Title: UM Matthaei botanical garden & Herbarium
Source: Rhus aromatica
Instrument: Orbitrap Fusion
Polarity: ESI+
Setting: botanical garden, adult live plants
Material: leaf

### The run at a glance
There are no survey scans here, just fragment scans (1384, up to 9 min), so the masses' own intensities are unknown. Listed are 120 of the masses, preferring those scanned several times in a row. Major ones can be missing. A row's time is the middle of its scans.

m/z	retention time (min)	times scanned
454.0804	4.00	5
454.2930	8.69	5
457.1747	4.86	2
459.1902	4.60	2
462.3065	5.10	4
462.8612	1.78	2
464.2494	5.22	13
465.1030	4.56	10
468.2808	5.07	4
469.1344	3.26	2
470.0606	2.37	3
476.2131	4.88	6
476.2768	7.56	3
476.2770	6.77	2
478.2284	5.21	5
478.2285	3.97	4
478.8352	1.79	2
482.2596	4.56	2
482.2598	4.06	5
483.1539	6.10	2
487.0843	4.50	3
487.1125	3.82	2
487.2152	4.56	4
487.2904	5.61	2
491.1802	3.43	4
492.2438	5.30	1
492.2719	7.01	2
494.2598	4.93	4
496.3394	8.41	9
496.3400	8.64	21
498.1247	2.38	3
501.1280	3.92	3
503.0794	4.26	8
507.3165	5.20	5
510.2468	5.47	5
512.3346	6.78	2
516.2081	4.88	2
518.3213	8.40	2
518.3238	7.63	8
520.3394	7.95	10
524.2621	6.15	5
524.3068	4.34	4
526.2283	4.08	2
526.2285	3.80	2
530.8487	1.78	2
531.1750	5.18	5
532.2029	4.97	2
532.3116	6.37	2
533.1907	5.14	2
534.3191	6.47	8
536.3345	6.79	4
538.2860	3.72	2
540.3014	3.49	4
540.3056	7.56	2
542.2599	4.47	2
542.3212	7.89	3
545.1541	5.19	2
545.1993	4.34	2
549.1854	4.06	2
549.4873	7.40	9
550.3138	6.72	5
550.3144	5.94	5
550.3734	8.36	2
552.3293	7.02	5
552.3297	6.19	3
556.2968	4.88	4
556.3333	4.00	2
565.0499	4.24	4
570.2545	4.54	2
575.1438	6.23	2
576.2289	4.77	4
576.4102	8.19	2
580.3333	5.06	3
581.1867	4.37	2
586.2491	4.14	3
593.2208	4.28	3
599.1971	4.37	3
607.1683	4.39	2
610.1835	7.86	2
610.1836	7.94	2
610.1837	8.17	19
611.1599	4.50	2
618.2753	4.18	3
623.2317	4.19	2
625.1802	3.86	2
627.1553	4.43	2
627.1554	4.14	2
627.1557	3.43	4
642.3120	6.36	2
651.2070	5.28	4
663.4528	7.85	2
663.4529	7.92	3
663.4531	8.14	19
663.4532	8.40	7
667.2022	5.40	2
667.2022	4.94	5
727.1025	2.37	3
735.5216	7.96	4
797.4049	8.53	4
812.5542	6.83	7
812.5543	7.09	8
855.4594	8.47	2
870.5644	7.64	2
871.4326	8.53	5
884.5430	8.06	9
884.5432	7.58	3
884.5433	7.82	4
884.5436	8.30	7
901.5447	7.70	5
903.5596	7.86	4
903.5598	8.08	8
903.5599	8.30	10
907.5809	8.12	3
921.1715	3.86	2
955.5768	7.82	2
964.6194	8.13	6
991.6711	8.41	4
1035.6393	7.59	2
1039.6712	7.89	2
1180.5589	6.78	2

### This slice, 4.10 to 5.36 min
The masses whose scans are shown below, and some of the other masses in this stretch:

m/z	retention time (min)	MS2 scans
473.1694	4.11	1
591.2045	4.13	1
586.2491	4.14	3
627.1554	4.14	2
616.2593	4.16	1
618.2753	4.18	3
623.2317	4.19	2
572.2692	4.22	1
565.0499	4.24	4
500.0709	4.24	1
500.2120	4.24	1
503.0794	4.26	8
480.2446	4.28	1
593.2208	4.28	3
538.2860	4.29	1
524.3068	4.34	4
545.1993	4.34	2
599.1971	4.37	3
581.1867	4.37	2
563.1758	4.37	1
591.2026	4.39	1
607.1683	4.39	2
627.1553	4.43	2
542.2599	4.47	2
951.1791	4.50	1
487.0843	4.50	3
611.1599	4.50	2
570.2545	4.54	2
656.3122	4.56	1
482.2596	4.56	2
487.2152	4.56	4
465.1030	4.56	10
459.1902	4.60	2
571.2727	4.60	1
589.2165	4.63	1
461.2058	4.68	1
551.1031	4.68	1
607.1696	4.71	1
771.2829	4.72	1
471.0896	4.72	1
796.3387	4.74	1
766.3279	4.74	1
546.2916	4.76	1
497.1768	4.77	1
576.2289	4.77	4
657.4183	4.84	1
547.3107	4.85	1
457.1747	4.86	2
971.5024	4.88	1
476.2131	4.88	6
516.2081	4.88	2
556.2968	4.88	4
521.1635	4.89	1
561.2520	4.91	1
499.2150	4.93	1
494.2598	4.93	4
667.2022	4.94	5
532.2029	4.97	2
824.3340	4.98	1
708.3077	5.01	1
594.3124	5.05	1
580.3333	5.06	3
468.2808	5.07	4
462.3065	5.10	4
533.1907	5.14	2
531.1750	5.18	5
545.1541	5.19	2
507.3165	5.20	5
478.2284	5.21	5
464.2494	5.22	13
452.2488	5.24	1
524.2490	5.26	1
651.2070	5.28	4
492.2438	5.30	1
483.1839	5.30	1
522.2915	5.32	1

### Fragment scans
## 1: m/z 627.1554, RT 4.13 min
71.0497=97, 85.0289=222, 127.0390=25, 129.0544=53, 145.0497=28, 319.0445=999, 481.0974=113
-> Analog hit: kaempferol-3-O-rutinoside | CC1OC(OCC2OC(Oc3c(-c4ccc(O)cc4)oc4cc(O)cc(O)c4c3=O)C(O)C(O)C2O)C(O)C(O)C1O | [M+H]+ | delta +31.9898 | +O2. Formula C27H30O17, [M+H]+. Most simply two more oxygens, position undetermined.
Fragment ions:
  71.0497: C4H7O+
  85.0289: C4H5O2+
  129.0544: C6H9O3+
  145.0497: C6H9O4+
  319.0445: C15H11O8+
  481.0974: C21H21O13+

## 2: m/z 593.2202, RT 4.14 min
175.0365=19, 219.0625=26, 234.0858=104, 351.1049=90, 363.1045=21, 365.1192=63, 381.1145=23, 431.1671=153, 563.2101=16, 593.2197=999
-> C27H38NaO13+; most likely C27H38O13 as [M+Na]+. No structure assigned.
Fragment ions:
  175.0365: C8H8NaO3+
  219.0625: C10H12NaO4+
  351.1049: C15H20NaO8+
  431.1671: C21H28NaO8+
  563.2101: C26H36NaO12+ (loss of CH2O)
  593.2197: precursor
Structure candidates for C27H38O13 [M+Na]+, most likely first:
  COc1cc(C(O)C(CO)Oc2c(OC)cc(CCCO)cc2OC)ccc1OC1OC(CO)C(O)C(O)C1O: 43%
  not listed: 57%

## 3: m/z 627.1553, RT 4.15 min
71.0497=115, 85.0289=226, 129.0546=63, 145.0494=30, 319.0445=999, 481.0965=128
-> Level 3: related to the [M+H]+ ion of kaempferol-3-O-rutinoside, CC1OC(OCC2OC(Oc3c(-c4ccc(O)cc4)oc4cc(O)cc(O)c4c3=O)C(O)C(O)C2O)C(O)C(O)C1O, with +O2 (+31.9898 Da). Formula C27H30O17, [M+H]+. Likely change: two more oxygens.
Fragment ions:
  71.0497: C4H7O+
  85.0289: C4H5O2+
  129.0546: C6H9O3+
  145.0494: C6H9O4+
  319.0445: C15H11O8+

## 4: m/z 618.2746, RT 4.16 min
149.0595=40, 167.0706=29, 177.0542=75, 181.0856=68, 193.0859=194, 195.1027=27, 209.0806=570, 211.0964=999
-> C28H44NO14+; most likely C28H40O14 as [M+NH4]+. No structure assigned. Likely class: Lignan glycosides.
Fragment ions:
  177.0542: C10H9O3+
  181.0856: C10H13O3+
  193.0859: C11H13O3+
  209.0806: C11H13O4+
  211.0964: C11H15O4+
Structure candidates for C28H40O14 [M+NH4]+, most likely first:
  COc1cc(C(OC2OC(CO)C(O)C(O)C2O)C(CO)Oc2c(OC)cc(CCCO)cc2OC)cc(OC)c1O (in silico): 6%
  COc1cc(CCCO)cc(OC)c1OC(CO)C(O)c1cc(OC)c(OC2OC(CO)C(O)C(O)C2O)c(OC)c1 (in silico): 4%
  COc1cc(C(O)C(COC2OC(CO)C(O)C(O)C2O)Oc2c(OC)cc(CCCO)cc2OC)cc(OC)c1O (in silico): 3%
  not listed: 87%

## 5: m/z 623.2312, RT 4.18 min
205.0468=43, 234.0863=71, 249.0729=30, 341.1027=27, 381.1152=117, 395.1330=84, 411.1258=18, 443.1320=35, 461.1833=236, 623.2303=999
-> Comes out with scan 4, and together they fit one molecule, C28H40O14, as [M+NH4]+ there and [M+Na]+ here. That would make the ion C28H40NaO14+.
Fragment ions:
  205.0468: C9H10NaO4+
  234.0863: C11H15NaO4+•
  341.1027: C19H17O6+
  381.1152: C16H22NaO9+
  395.1330: C17H24NaO9+
  411.1258: C17H24NaO10+
  443.1320: C21H24NaO9+
  461.1833: C24H29O9+
  623.2303: precursor
Structure candidates for C28H40O14 [M+Na]+, most likely first:
  COc1cc(CCCO)cc(OC)c1OC(CO)C(O)c1cc(OC)c(OC2OC(CO)C(O)C(O)C2O)c(OC)c1 (in silico): 16%
  not listed: 84%

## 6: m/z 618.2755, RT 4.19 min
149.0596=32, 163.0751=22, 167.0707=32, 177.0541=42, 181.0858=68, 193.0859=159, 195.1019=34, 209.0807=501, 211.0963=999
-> C28H44NO14+; most likely C28H40O14 as [M+NH4]+. No structure assigned. Likely class: Lignan glycosides.
Fragment ions:
  177.0541: C10H9O3+
  181.0858: C10H13O3+
  193.0859: C11H13O3+
  209.0807: C11H13O4+
  211.0963: C11H15O4+
Structure candidates for C28H40O14 [M+NH4]+, most likely first:
  COc1cc(C(OC2OC(CO)C(O)C(O)C2O)C(CO)Oc2c(OC)cc(CCCO)cc2OC)cc(OC)c1O (in silico): 6%
  COc1cc(CCCO)cc(OC)c1OC(CO)C(O)c1cc(OC)c(OC2OC(CO)C(O)C(O)C2O)c(OC)c1 (in silico): 4%
  COc1cc(C(O)C(COC2OC(CO)C(O)C(O)C2O)Oc2c(OC)cc(CCCO)cc2OC)cc(OC)c1O (in silico): 3%
  not listed: 87%

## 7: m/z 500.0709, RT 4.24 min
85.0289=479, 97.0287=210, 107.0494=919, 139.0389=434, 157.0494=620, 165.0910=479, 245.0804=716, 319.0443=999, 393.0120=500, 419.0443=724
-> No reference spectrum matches. Formula: undetermined. By mass alone: 107.0494 C7H7O+, 97.0287 C5H5O2+, 85.0289 C4H5O2+.

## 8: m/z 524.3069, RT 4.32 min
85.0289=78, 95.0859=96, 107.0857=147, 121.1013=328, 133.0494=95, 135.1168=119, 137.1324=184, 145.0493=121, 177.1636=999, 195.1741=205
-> C24H46NO11+; most likely C24H42O11 as [M+NH4]+. No structure assigned.
Fragment ions:
  85.0289: C4H5O2+
  95.0859: C7H11+
  107.0857: C8H11+
  121.1013: C9H13+
  133.0494: C5H9O4+
  135.1168: C10H15+
  137.1324: C10H17+
  145.0493: C6H9O4+
  177.1636: C13H21+
  195.1741: C13H23O+

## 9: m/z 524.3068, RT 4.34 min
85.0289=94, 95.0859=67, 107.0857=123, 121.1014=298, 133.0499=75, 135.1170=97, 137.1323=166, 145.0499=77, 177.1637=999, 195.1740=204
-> C24H46NO11+; most likely C24H42O11 as [M+NH4]+. No structure assigned. Likely class: Prenol lipids.
Fragment ions:
  85.0289: C4H5O2+
  95.0859: C7H11+
  107.0857: C8H11+
  121.1014: C9H13+
  133.0499: C5H9O4+
  135.1170: C10H15+
  137.1323: C10H17+
  145.0499: C6H9O4+
  177.1637: C13H21+
  195.1740: C13H23O+

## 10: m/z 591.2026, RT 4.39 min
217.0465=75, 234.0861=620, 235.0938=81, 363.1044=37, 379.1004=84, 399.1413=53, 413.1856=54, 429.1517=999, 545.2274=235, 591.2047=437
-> C27H36NaO13+; most likely C27H36O13 as [M+Na]+. No structure assigned. Likely class: Organooxygen compounds.
Fragment ions:
  234.0861: C11H15NaO4+•
  235.0938: C11H16NaO4+
  379.1004: C16H20NaO9+
  399.1413: C20H24NaO7+
  429.1517: C21H26NaO8+
  591.2047: precursor
Structure candidates for C27H36O13 [M+Na]+, most likely first:
  COc1cc(C(=O)C(CO)Oc2c(OC)cc(CCCO)cc2OC)ccc1OC1OC(CO)C(O)C(O)C1O (in silico): 19%
  not listed: 81%

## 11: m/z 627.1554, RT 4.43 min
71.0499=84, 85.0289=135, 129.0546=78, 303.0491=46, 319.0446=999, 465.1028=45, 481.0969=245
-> C27H31O17+; most likely C27H30O17 as [M+H]+. No structure assigned. Likely class: Flavonoids.
Fragment ions:
  71.0499: C4H7O+
  85.0289: C4H5O2+
  129.0546: C6H9O3+
  319.0446: C15H11O8+
  465.1028: C21H21O12+

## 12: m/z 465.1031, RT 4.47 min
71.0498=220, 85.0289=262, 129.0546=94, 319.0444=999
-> Composition C21H21O12+; not identified further. Likely class: Flavonoids. Possibly formed in the source.
Fragment ions:
  71.0498: C4H7O+
  85.0289: C4H5O2+
  129.0546: C6H9O3+
  319.0444: C15H11O8+

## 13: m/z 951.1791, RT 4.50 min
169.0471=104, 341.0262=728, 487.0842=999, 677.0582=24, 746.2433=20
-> Composition C42H40NaO24+; not identified further. Likely class: Flavonoids.
Fragment ions:
  169.0471: C6H10NaO4+

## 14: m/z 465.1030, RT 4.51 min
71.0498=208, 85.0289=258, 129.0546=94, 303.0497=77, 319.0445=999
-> Composition C21H21O12+; not identified further. Likely class: Flavonoids. Possibly formed in the source.
Fragment ions:
  71.0498: C4H7O+
  85.0289: C4H5O2+
  129.0546: C6H9O3+
  303.0497: C15H11O7+
  319.0445: C15H11O8+

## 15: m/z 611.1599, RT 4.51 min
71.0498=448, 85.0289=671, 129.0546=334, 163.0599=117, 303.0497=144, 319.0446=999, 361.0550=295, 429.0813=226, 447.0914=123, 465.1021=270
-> Composition C27H31O16+; not identified further. Likely class: Flavonoids.
Fragment ions:
  71.0498: C4H7O+
  85.0289: C4H5O2+
  129.0546: C6H9O3+
  163.0599: C6H11O5+
  303.0497: C15H11O7+
  319.0446: C15H11O8+
  361.0550: C17H13O9+
  429.0813: C21H17O10+

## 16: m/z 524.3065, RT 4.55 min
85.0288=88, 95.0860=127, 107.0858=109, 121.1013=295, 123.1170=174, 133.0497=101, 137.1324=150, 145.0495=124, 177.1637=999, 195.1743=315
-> C24H46NO11+; most likely C24H42O11 as [M+NH4]+. No structure assigned. Likely class: Prenol lipids.
Fragment ions:
  85.0288: C4H5O2+
  95.0860: C7H11+
  107.0858: C8H11+
  121.1013: C9H13+
  123.1170: C9H15+
  133.0497: C5H9O4+
  137.1324: C10H17+
  145.0495: C6H9O4+
  177.1637: C13H21+
  195.1743: C13H23O+

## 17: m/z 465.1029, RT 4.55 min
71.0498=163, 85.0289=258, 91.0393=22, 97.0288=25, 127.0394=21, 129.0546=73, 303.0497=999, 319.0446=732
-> Composition C21H21O12+; not identified further. Likely class: Flavonoids. Possibly formed in the source.
Fragment ions:
  71.0498: C4H7O+
  85.0289: C4H5O2+
  129.0546: C6H9O3+
  303.0497: C15H11O7+
  319.0446: C15H11O8+

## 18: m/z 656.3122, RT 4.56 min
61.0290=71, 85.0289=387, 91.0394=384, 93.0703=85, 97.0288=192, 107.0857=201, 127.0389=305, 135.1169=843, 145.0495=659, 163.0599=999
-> C28H50NO16+; most likely C28H46O16 as [M+NH4]+. No structure assigned. Likely class: Prenol lipids.
Fragment ions:
  61.0290: C2H5O2+
  85.0289: C4H5O2+
  91.0394: C3H7O3+
  93.0703: C7H9+
  97.0288: C5H5O2+
  107.0857: C8H11+
  127.0389: C6H7O3+
  135.1169: C10H15+
  145.0495: C6H9O4+
  163.0599: C6H11O5+

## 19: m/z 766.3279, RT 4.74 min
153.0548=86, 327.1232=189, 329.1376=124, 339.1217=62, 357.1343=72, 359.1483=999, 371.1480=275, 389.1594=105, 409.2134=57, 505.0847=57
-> C37H52NO16+; most likely C37H48O16 as [M+NH4]+. No structure assigned.

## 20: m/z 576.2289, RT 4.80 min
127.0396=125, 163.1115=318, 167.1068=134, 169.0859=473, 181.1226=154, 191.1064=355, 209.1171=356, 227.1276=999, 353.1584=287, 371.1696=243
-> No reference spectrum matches. Formula: undetermined. By mass alone: 127.0396 C6H7O3+.

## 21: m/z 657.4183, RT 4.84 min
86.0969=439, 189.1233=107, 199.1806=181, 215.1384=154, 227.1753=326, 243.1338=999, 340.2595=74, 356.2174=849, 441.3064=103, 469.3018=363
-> C31H57N6O9+; most likely C31H56N6O9 as [M+H]+. No structure assigned.
Fragment ions:
  86.0969: C5H12N+
  189.1233: C8H17N2O3+
  199.1806: C11H23N2O+
  227.1753: C12H23N2O2+
  243.1338: C11H19N2O4+
  340.2595: C18H34N3O3+
  441.3064: C21H45O9+
  469.3018: C23H41N4O6+
Structure candidates for C31H56N6O9 [M+H]+, most likely first:
  CCC(C)C(NC(=O)C(CC(C)C)NC(=O)C(NC(=O)C(CC(C)C)NC(=O)C(N)CCC(=O)O)C(C)CC)C(=O)NCC(=O)O (in silico): 8%
  CCC(C)C(NC(=O)CCC(N)C(=O)O)C(=O)NC(C(=O)NC(C(=O)NCC(=O)NC(CC(C)C)C(=O)O)C(C)CC)C(C)CC (in silico): 5%
  not listed: 87%

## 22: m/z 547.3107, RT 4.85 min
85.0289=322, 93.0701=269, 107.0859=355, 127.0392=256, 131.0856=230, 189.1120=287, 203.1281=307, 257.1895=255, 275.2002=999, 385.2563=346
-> Ion formula probably C27H47O11+.
Fragment ions:
  85.0289: C4H5O2+
  93.0701: C7H9+
  107.0859: C8H11+
  127.0392: C6H7O3+
  131.0856: C10H11+
  189.1120: C9H17O4+
  203.1281: C10H19O4+
  275.2002: C18H27O2+

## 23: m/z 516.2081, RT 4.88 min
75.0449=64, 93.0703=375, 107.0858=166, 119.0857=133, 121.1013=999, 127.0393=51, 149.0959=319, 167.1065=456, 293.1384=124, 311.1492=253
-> C23H34NO12+; most likely C23H30O12 as [M+NH4]+. No structure assigned. Likely class: Saccharolipids.
Fragment ions:
  75.0449: C3H7O2+
  93.0703: C7H9+
  107.0858: C8H11+
  119.0857: C9H11+
  121.1013: C9H13+
  127.0393: C6H7O3+
  149.0959: C10H13O+
  167.1065: C10H15O2+
  293.1384: C16H21O5+
  311.1492: C16H23O6+
Structure candidates for C23H30O12 [M+NH4]+, most likely first:
  Eucaglobulin, CC(C)(O)C1CC=C(C(=O)OCC2OC(OC(=O)c3cc(O)c(O)c(O)c3)C(O)C(O)C2O)CC1: 26%
  Eucalmaidin B, CC(C)(O)C1CC=C(C(=O)OCC2OC(Oc3c(O)cc(C(=O)O)cc3O)C(O)C(O)C2O)CC1: 10%
  cypellocarpin A, CC(C)(O)C1CC=C(C(=O)OCC2OC(Oc3cc(C(=O)O)cc(O)c3O)C(O)C(O)C2O)CC1: 9%
  not listed: 55%

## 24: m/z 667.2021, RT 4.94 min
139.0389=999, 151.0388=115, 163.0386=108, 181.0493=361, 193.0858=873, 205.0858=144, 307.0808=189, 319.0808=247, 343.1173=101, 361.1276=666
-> C34H35O14+; most likely C34H34O14 as [M+H]+. No structure assigned. Likely class: Flavonoids.
Fragment ions:
  139.0389: C7H7O3+
  151.0388: C8H7O3+
  163.0386: C9H7O3+
  181.0493: C9H9O4+
  193.0858: C11H13O3+
  205.0858: C12H13O3+
  319.0808: C16H15O7+
  343.1173: C19H19O6+

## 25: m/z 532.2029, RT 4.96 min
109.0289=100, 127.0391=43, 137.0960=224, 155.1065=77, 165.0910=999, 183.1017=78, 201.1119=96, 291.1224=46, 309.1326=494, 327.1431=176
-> C23H34NO13+; most likely C23H30O13 as [M+NH4]+. No structure assigned.
Fragment ions:
  109.0289: C6H5O2+
  127.0391: C6H7O3+
  137.0960: C9H13O+
  155.1065: C9H15O2+
  165.0910: C10H13O2+
  183.1017: C10H15O3+
  201.1119: C10H17O4+
  291.1224: C16H19O5+

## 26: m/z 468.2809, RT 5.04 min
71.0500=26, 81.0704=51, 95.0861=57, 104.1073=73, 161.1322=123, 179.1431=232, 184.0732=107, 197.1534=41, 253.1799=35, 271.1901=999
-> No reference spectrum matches. Tentative formulas, best first: C21H42NO10+ 0.52. If C21H42NO10+: fragments: 271.1901 C15H27O4+, 197.1534 C12H21O2+, 179.1431 C12H19O+, 161.1322 C12H17+, 95.0861 C7H11+, 81.0704 C6H9+.

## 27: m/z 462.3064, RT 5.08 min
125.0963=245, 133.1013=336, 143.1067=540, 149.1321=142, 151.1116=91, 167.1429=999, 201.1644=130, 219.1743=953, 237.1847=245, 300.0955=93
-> C23H44NO8+; most likely C23H40O8 as [M+NH4]+. No structure assigned.
Fragment ions:
  125.0963: C8H13O+
  133.1013: C10H13+
  143.1067: C8H15O2+
  149.1321: C11H17+
  151.1116: C10H15O+
  167.1429: C11H19O+
  201.1644: C15H21+
  219.1743: C15H23O+
  237.1847: C15H25O2+

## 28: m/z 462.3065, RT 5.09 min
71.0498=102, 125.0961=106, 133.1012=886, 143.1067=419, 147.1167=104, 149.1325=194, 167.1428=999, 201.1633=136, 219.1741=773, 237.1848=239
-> C23H44NO8+; most likely C23H40O8 as [M+NH4]+. No structure assigned.
Fragment ions:
  71.0498: C4H7O+
  125.0961: C8H13O+
  133.1012: C10H13+
  143.1067: C8H15O2+
  147.1167: C11H15+
  149.1325: C11H17+
  167.1428: C11H19O+
  219.1741: C15H23O+
  237.1848: C15H25O2+

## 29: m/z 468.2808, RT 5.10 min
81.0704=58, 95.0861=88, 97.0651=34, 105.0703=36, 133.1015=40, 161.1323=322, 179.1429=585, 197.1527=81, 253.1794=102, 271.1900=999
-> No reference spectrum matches. Formula: undetermined. By mass alone: 161.1323 C12H17+, 95.0861 C7H11+, 81.0704 C6H9+.

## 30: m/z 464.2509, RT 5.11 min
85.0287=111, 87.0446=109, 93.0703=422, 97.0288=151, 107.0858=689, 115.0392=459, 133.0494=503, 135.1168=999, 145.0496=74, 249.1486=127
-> C21H38NO10+; most likely C21H34O10 as [M+NH4]+. No structure assigned. Likely class: Prenol lipids.
Fragment ions:
  85.0287: C4H5O2+
  87.0446: C4H7O2+
  93.0703: C7H9+
  97.0288: C5H5O2+
  107.0858: C8H11+
  115.0392: C5H7O3+
  133.0494: C5H9O4+
  135.1168: C10H15+
  145.0496: C6H9O4+
  249.1486: C15H21O3+
Structure candidates for C21H34O10 [M+NH4]+, most likely first:
  CC1(C)C2CC=C(COC3OC(COC4OCC(O)(CO)C4O)C(O)C(O)C3O)C1C2: 7%
  CC1(C)C2CC=C(COC3OC(COC4OC(CO)C(O)C4O)C(O)C(O)C3O)C1C2: 6%
  CC1(C)C2C=C(COC3OC(COC4OCC(O)(CO)C4O)C(O)C(O)C3O)CC1C2: 6%
  CC1(C)C2CC=C(COC3OC(COC4OCC(O)C(O)C4O)C(O)C(O)C3O)C1C2: 5%
  not listed: 76%

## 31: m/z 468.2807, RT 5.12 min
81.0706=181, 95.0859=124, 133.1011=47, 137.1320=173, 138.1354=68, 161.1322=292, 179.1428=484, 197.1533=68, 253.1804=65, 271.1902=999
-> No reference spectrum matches. Formula: undetermined. By mass alone: 95.0859 C7H11+, 81.0706 C6H9+.

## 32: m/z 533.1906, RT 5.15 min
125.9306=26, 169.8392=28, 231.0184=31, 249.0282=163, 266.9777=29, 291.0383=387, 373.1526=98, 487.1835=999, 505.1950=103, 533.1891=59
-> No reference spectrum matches. Tentative formulas, best first: C27H30N2NaO8+ 0.08.

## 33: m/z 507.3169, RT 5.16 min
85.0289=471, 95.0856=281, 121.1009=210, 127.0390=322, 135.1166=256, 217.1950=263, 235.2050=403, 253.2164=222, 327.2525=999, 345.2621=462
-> Ion formula probably C25H47O10+.
Fragment ions:
  85.0289: C4H5O2+
  95.0856: C7H11+
  121.1009: C9H13+
  127.0390: C6H7O3+
  135.1166: C10H15+
  217.1950: C16H25+
  253.2164: C16H29O2+

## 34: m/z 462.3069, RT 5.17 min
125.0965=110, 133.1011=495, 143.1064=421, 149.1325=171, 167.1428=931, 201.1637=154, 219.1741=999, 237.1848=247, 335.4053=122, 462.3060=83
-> C23H44NO8+; most likely C23H40O8 as [M+NH4]+. No structure assigned.
Fragment ions:
  125.0965: C8H13O+
  133.1011: C10H13+
  143.1064: C8H15O2+
  149.1325: C11H17+
  167.1428: C11H19O+
  201.1637: C15H21+
  219.1741: C15H23O+
  237.1848: C15H25O2+
  462.3060: precursor

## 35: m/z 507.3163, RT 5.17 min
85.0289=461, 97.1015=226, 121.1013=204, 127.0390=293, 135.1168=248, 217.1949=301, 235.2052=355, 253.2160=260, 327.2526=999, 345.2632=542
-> Ion formula probably C25H47O10+.
Fragment ions:
  85.0289: C4H5O2+
  97.1015: C7H13+
  121.1013: C9H13+
  127.0390: C6H7O3+
  135.1168: C10H15+
  217.1949: C16H25+
  253.2160: C16H29O2+
  327.2526: C19H35O4+
  345.2632: C19H37O5+

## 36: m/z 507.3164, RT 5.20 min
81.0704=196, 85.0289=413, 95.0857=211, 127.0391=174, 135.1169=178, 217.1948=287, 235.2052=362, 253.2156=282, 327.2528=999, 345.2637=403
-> Ion formula probably C25H47O10+.
Fragment ions:
  81.0704: C6H9+
  85.0289: C4H5O2+
  95.0857: C7H11+
  127.0391: C6H7O3+
  135.1169: C10H15+
  217.1948: C16H25+
  327.2528: C19H35O4+
  345.2637: C19H37O5+

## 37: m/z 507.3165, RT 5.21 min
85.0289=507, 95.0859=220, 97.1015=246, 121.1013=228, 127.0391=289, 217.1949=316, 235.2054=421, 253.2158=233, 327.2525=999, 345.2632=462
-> Ion formula probably C25H47O10+.
Fragment ions:
  85.0289: C4H5O2+
  95.0859: C7H11+
  97.1015: C7H13+
  121.1013: C9H13+
  127.0391: C6H7O3+
  217.1949: C16H25+
  235.2054: C16H27O+
  345.2632: C19H37O5+

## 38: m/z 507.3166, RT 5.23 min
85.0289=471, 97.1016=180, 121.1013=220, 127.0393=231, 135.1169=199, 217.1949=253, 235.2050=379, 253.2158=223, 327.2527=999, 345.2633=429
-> Ion formula probably C25H47O10+.
Fragment ions:
  85.0289: C4H5O2+
  97.1016: C7H13+
  121.1013: C9H13+
  127.0393: C6H7O3+
  135.1169: C10H15+
  217.1949: C16H25+
  327.2527: C19H35O4+
  345.2633: C19H37O5+

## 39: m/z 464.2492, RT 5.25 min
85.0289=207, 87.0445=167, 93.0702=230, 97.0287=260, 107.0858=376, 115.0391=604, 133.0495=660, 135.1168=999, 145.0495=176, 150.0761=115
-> C21H38NO10+; most likely C21H34O10 as [M+NH4]+. No structure assigned. Likely class: Prenol lipids.
Fragment ions:
  85.0289: C4H5O2+
  87.0445: C4H7O2+
  93.0702: C7H9+
  97.0287: C5H5O2+
  107.0858: C8H11+
  115.0391: C5H7O3+
  133.0495: C5H9O4+
  135.1168: C10H15+
  145.0495: C6H9O4+
  150.0761: C5H12NO4+
Structure candidates for C21H34O10 [M+NH4]+, most likely first:
  CC1(C)C2CC=C(COC3OC(COC4OCC(O)(CO)C4O)C(O)C(O)C3O)C1C2: 7%
  CC1(C)C2CC=C(COC3OC(COC4OC(CO)C(O)C4O)C(O)C(O)C3O)C1C2: 6%
  CC1(C)C2C=C(COC3OC(COC4OCC(O)(CO)C4O)C(O)C(O)C3O)CC1C2: 6%
  CC1(C)C2CC=C(COC3OC(COC4OCC(O)C(O)C4O)C(O)C(O)C3O)C1C2: 5%
  not listed: 76%

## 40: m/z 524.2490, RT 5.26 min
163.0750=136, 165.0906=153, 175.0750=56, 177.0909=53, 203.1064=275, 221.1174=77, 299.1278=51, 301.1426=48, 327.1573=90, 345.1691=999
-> C26H38NO10+; most likely C26H34O10 as [M+NH4]+. No structure assigned.

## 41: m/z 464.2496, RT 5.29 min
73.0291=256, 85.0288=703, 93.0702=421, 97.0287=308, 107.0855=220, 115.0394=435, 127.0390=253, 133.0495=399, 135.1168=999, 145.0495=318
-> C21H38NO10+; most likely C21H34O10 as [M+NH4]+. No structure assigned. Likely class: Prenol lipids.
Fragment ions:
  73.0291: C3H5O2+
  85.0288: C4H5O2+
  93.0702: C7H9+
  97.0287: C5H5O2+
  107.0855: C8H11+
  115.0394: C5H7O3+
  127.0390: C6H7O3+
  133.0495: C5H9O4+
  135.1168: C10H15+
  145.0495: C6H9O4+
Structure candidates for C21H34O10 [M+NH4]+, most likely first:
  CC1(C)C2CC=C(COC3OC(COC4OCC(O)(CO)C4O)C(O)C(O)C3O)C1C2: 7%
  CC1(C)C2CC=C(COC3OC(COC4OC(CO)C(O)C4O)C(O)C(O)C3O)C1C2: 6%
  CC1(C)C2C=C(COC3OC(COC4OCC(O)(CO)C4O)C(O)C(O)C3O)CC1C2: 6%
  CC1(C)C2CC=C(COC3OC(COC4OCC(O)C(O)C4O)C(O)C(O)C3O)C1C2: 5%
  not listed: 76%

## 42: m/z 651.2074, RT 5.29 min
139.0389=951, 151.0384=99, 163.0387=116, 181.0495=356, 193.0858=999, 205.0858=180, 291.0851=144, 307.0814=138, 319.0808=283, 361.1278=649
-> C34H35O13+; most likely C34H34O13 as [M+H]+. No structure assigned. Likely class: Flavonoids.
Fragment ions:
  139.0389: C7H7O3+
  151.0384: C8H7O3+
  163.0387: C9H7O3+
  181.0495: C9H9O4+
  193.0858: C11H13O3+
  205.0858: C12H13O3+
  307.0814: C15H15O7+
  319.0808: C16H15O7+
  361.1278: C19H21O7+

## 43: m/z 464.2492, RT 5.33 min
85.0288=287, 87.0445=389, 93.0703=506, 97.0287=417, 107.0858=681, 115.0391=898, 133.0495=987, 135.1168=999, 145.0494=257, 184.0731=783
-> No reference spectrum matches. Formula: undetermined. By mass alone: 135.1168 C10H15+, 115.0391 C5H7O3+, 107.0858 C8H11+, 97.0287 C5H5O2+, 93.0703 C7H9+, 87.0445 C4H7O2+, 85.0288 C4H5O2+.

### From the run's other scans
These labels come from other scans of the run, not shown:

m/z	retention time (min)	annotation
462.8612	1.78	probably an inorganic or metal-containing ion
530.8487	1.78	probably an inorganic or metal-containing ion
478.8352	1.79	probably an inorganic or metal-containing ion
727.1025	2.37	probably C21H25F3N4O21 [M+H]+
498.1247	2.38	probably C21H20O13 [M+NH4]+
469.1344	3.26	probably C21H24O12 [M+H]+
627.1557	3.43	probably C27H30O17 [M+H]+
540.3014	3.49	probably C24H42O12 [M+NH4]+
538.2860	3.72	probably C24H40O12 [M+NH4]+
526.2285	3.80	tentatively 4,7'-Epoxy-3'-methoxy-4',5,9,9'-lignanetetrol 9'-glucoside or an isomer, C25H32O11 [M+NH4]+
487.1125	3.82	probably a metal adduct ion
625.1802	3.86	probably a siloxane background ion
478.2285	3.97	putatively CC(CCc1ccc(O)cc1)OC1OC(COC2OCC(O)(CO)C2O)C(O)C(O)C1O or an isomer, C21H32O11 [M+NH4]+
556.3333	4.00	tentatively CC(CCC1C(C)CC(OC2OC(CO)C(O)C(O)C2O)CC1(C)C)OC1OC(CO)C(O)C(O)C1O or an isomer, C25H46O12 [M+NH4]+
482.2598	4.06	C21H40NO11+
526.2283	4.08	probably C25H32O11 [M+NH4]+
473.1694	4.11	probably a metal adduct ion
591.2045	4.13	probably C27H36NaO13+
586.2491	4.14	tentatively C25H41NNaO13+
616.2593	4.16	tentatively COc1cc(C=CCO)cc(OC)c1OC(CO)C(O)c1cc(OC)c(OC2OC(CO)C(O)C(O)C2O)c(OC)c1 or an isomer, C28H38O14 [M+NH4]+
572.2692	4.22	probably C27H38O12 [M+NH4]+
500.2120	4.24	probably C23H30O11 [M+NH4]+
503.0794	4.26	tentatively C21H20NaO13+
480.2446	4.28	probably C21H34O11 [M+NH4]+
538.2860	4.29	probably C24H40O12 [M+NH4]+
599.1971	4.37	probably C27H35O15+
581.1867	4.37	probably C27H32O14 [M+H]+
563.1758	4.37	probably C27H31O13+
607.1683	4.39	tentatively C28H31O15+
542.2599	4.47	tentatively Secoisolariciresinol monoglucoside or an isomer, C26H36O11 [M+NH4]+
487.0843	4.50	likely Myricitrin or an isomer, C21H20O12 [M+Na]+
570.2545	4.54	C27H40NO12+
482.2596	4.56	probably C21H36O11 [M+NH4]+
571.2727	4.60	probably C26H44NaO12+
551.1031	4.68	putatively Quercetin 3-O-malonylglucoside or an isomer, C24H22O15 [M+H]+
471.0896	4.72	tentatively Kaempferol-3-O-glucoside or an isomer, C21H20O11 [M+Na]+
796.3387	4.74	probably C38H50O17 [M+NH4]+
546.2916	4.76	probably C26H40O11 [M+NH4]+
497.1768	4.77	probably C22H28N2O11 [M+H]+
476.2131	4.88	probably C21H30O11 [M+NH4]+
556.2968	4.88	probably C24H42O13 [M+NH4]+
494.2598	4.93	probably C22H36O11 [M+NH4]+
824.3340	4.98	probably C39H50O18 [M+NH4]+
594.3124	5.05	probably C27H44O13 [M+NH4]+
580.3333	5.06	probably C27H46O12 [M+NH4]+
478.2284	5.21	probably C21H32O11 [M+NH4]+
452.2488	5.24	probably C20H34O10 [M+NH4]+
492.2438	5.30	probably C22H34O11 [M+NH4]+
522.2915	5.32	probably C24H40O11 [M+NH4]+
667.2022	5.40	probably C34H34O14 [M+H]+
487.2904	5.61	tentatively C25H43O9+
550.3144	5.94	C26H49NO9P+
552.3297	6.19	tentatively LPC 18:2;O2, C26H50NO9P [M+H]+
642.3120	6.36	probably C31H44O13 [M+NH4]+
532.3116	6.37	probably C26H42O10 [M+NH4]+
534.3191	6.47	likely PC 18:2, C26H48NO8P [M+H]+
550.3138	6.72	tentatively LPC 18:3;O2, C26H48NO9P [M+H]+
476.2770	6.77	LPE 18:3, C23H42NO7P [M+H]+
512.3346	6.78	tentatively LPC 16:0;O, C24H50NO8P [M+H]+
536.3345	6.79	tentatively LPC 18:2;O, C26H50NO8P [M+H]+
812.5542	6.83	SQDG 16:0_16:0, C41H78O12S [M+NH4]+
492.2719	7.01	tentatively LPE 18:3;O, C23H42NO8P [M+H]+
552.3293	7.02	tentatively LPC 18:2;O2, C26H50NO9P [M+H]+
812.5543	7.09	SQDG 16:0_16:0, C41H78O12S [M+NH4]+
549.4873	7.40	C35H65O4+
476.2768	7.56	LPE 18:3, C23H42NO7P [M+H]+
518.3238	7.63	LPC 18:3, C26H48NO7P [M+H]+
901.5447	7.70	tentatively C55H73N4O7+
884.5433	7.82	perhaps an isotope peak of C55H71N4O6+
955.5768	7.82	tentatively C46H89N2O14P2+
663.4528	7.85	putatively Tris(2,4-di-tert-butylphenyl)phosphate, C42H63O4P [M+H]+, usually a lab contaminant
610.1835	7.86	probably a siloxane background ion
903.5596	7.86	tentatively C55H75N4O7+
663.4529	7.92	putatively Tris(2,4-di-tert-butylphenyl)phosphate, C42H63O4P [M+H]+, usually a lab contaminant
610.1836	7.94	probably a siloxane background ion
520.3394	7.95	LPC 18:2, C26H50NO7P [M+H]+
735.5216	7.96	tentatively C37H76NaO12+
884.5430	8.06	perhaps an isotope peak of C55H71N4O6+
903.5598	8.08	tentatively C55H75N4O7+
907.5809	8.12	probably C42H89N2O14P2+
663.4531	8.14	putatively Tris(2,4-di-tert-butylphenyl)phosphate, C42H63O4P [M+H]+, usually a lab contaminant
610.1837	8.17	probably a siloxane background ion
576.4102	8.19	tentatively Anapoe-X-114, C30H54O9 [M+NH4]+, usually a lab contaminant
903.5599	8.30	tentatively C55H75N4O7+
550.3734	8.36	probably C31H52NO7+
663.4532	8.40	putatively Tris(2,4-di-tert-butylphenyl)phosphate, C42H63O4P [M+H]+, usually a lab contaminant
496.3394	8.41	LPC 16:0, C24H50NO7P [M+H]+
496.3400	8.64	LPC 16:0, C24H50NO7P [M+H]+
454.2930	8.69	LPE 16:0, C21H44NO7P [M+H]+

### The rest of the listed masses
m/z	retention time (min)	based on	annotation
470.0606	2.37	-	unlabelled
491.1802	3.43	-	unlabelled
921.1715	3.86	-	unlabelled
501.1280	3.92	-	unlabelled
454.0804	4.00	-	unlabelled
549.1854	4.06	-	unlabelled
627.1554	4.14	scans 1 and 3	probably C27H30O17 [M+H]+
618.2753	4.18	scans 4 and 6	probably C28H40O14 [M+NH4]+
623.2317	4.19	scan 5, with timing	probably [M+Na]+ of the molecule that gives 618.2753 (C28H40O14)
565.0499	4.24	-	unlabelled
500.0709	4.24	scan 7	unlabelled
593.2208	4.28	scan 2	probably C27H38O13 [M+Na]+
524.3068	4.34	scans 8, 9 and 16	probably C24H42O11 [M+NH4]+
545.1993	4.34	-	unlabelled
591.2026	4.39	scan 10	probably C27H36O13 [M+Na]+
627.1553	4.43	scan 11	probably C27H30O17 [M+H]+
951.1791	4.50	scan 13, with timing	probably [2M+Na]+ of the molecule that gives 487.0843 (likely Myricitrin or an isomer)
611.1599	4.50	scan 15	C27H31O16+
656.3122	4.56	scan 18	probably C28H46O16 [M+NH4]+
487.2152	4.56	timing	probably [M+Na]+ of the molecule that gives 482.2596 (C21H36O11)
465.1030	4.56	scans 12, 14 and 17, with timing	probably [M+H]+ of the molecule that gives 487.0843 (likely Myricitrin or an isomer)
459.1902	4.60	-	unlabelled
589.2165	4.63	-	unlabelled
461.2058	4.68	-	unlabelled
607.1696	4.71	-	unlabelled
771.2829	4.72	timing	probably [M+Na]+ of the molecule that gives 766.3279 (C37H48O16)
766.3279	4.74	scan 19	probably C37H48O16 [M+NH4]+
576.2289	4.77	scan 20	unlabelled
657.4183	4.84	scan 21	probably C31H56N6O9 [M+H]+
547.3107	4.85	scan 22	tentatively C27H47O11+
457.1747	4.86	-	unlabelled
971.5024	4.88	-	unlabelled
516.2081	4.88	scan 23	probably C23H30O12 [M+NH4]+
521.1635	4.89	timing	probably [M+Na]+ of the molecule that gives 516.2081 (C23H30O12)
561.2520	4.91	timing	probably [M+Na]+ of the molecule that gives 556.2968 (C24H42O13)
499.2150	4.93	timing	probably [M+Na]+ of the molecule that gives 494.2598 (C22H36O11)
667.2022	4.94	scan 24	probably C34H34O14 [M+H]+
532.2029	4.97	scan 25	probably C23H30O13 [M+NH4]+
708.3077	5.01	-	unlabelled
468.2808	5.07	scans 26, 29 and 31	unlabelled
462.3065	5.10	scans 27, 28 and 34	probably C23H40O8 [M+NH4]+
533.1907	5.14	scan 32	unlabelled
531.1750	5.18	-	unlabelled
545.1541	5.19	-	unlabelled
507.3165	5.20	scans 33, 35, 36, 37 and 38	tentatively C25H47O10+
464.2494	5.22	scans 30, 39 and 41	probably C21H34O10 [M+NH4]+
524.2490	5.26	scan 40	probably C26H34O10 [M+NH4]+
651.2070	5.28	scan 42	probably C34H34O13 [M+H]+
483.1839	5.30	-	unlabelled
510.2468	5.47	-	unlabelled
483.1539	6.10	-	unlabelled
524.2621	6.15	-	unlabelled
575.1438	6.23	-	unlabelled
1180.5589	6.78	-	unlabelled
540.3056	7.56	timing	probably [M+Na]+ of the molecule that gives 518.3238 (LPC 18:3)
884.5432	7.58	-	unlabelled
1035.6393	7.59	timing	probably [2M+H]+ of the molecule that gives 518.3238 (LPC 18:3)
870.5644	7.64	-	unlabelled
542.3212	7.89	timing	probably [M+Na]+ of the molecule that gives 520.3394 (LPC 18:2)
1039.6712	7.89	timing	probably [2M+H]+ of the molecule that gives 520.3394 (LPC 18:2)
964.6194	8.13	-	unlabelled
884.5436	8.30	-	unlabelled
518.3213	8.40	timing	probably [M+Na]+ of the molecule that gives 496.3394 (LPC 16:0)
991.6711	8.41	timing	probably [2M+H]+ of the molecule that gives 496.3394 (LPC 16:0)
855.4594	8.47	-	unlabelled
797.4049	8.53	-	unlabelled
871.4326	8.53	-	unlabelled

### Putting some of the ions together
- At 4.18 min, 2 masses probably come from one molecule, C28H40O14: 618.2753 [M+NH4]+ and 623.2317 [M+Na]+.
- At 4.50 min, 3 masses probably come from one molecule, likely Myricitrin or an isomer (C21H20O12): 487.0843 [M+Na]+, 465.1030 [M+H]+ and 951.1791 [2M+Na]+.
- At 4.56 min, 2 masses probably come from one molecule, C21H36O11: 482.2596 [M+NH4]+ and 487.2152 [M+Na]+.
- At 4.74 min, 2 masses probably come from one molecule, C37H48O16: 766.3279 [M+NH4]+ and 771.2829 [M+Na]+.
- At 4.88 min, 2 masses probably come from one molecule, C23H30O12: 516.2081 [M+NH4]+ and 521.1635 [M+Na]+.
- At 4.88 min, 2 masses probably come from one molecule, C24H42O13: 556.2968 [M+NH4]+ and 561.2520 [M+Na]+.
- At 4.93 min, 2 masses probably come from one molecule, C22H36O11: 494.2598 [M+NH4]+ and 499.2150 [M+Na]+.
- At 7.63 min, 3 masses probably come from one molecule, LPC 18:3 (C26H48NO7P): 518.3238 [M+H]+, 540.3056 [M+Na]+ and 1035.6393 [2M+H]+.
- At 7.95 min, 3 masses probably come from one molecule, LPC 18:2 (C26H50NO7P): 520.3394 [M+H]+, 542.3212 [M+Na]+ and 1039.6712 [2M+H]+.
- At 8.41 min, 3 masses probably come from one molecule, LPC 16:0 (C24H50NO7P): 496.3394 [M+H]+, 518.3213 [M+Na]+ and 991.6711 [2M+H]+.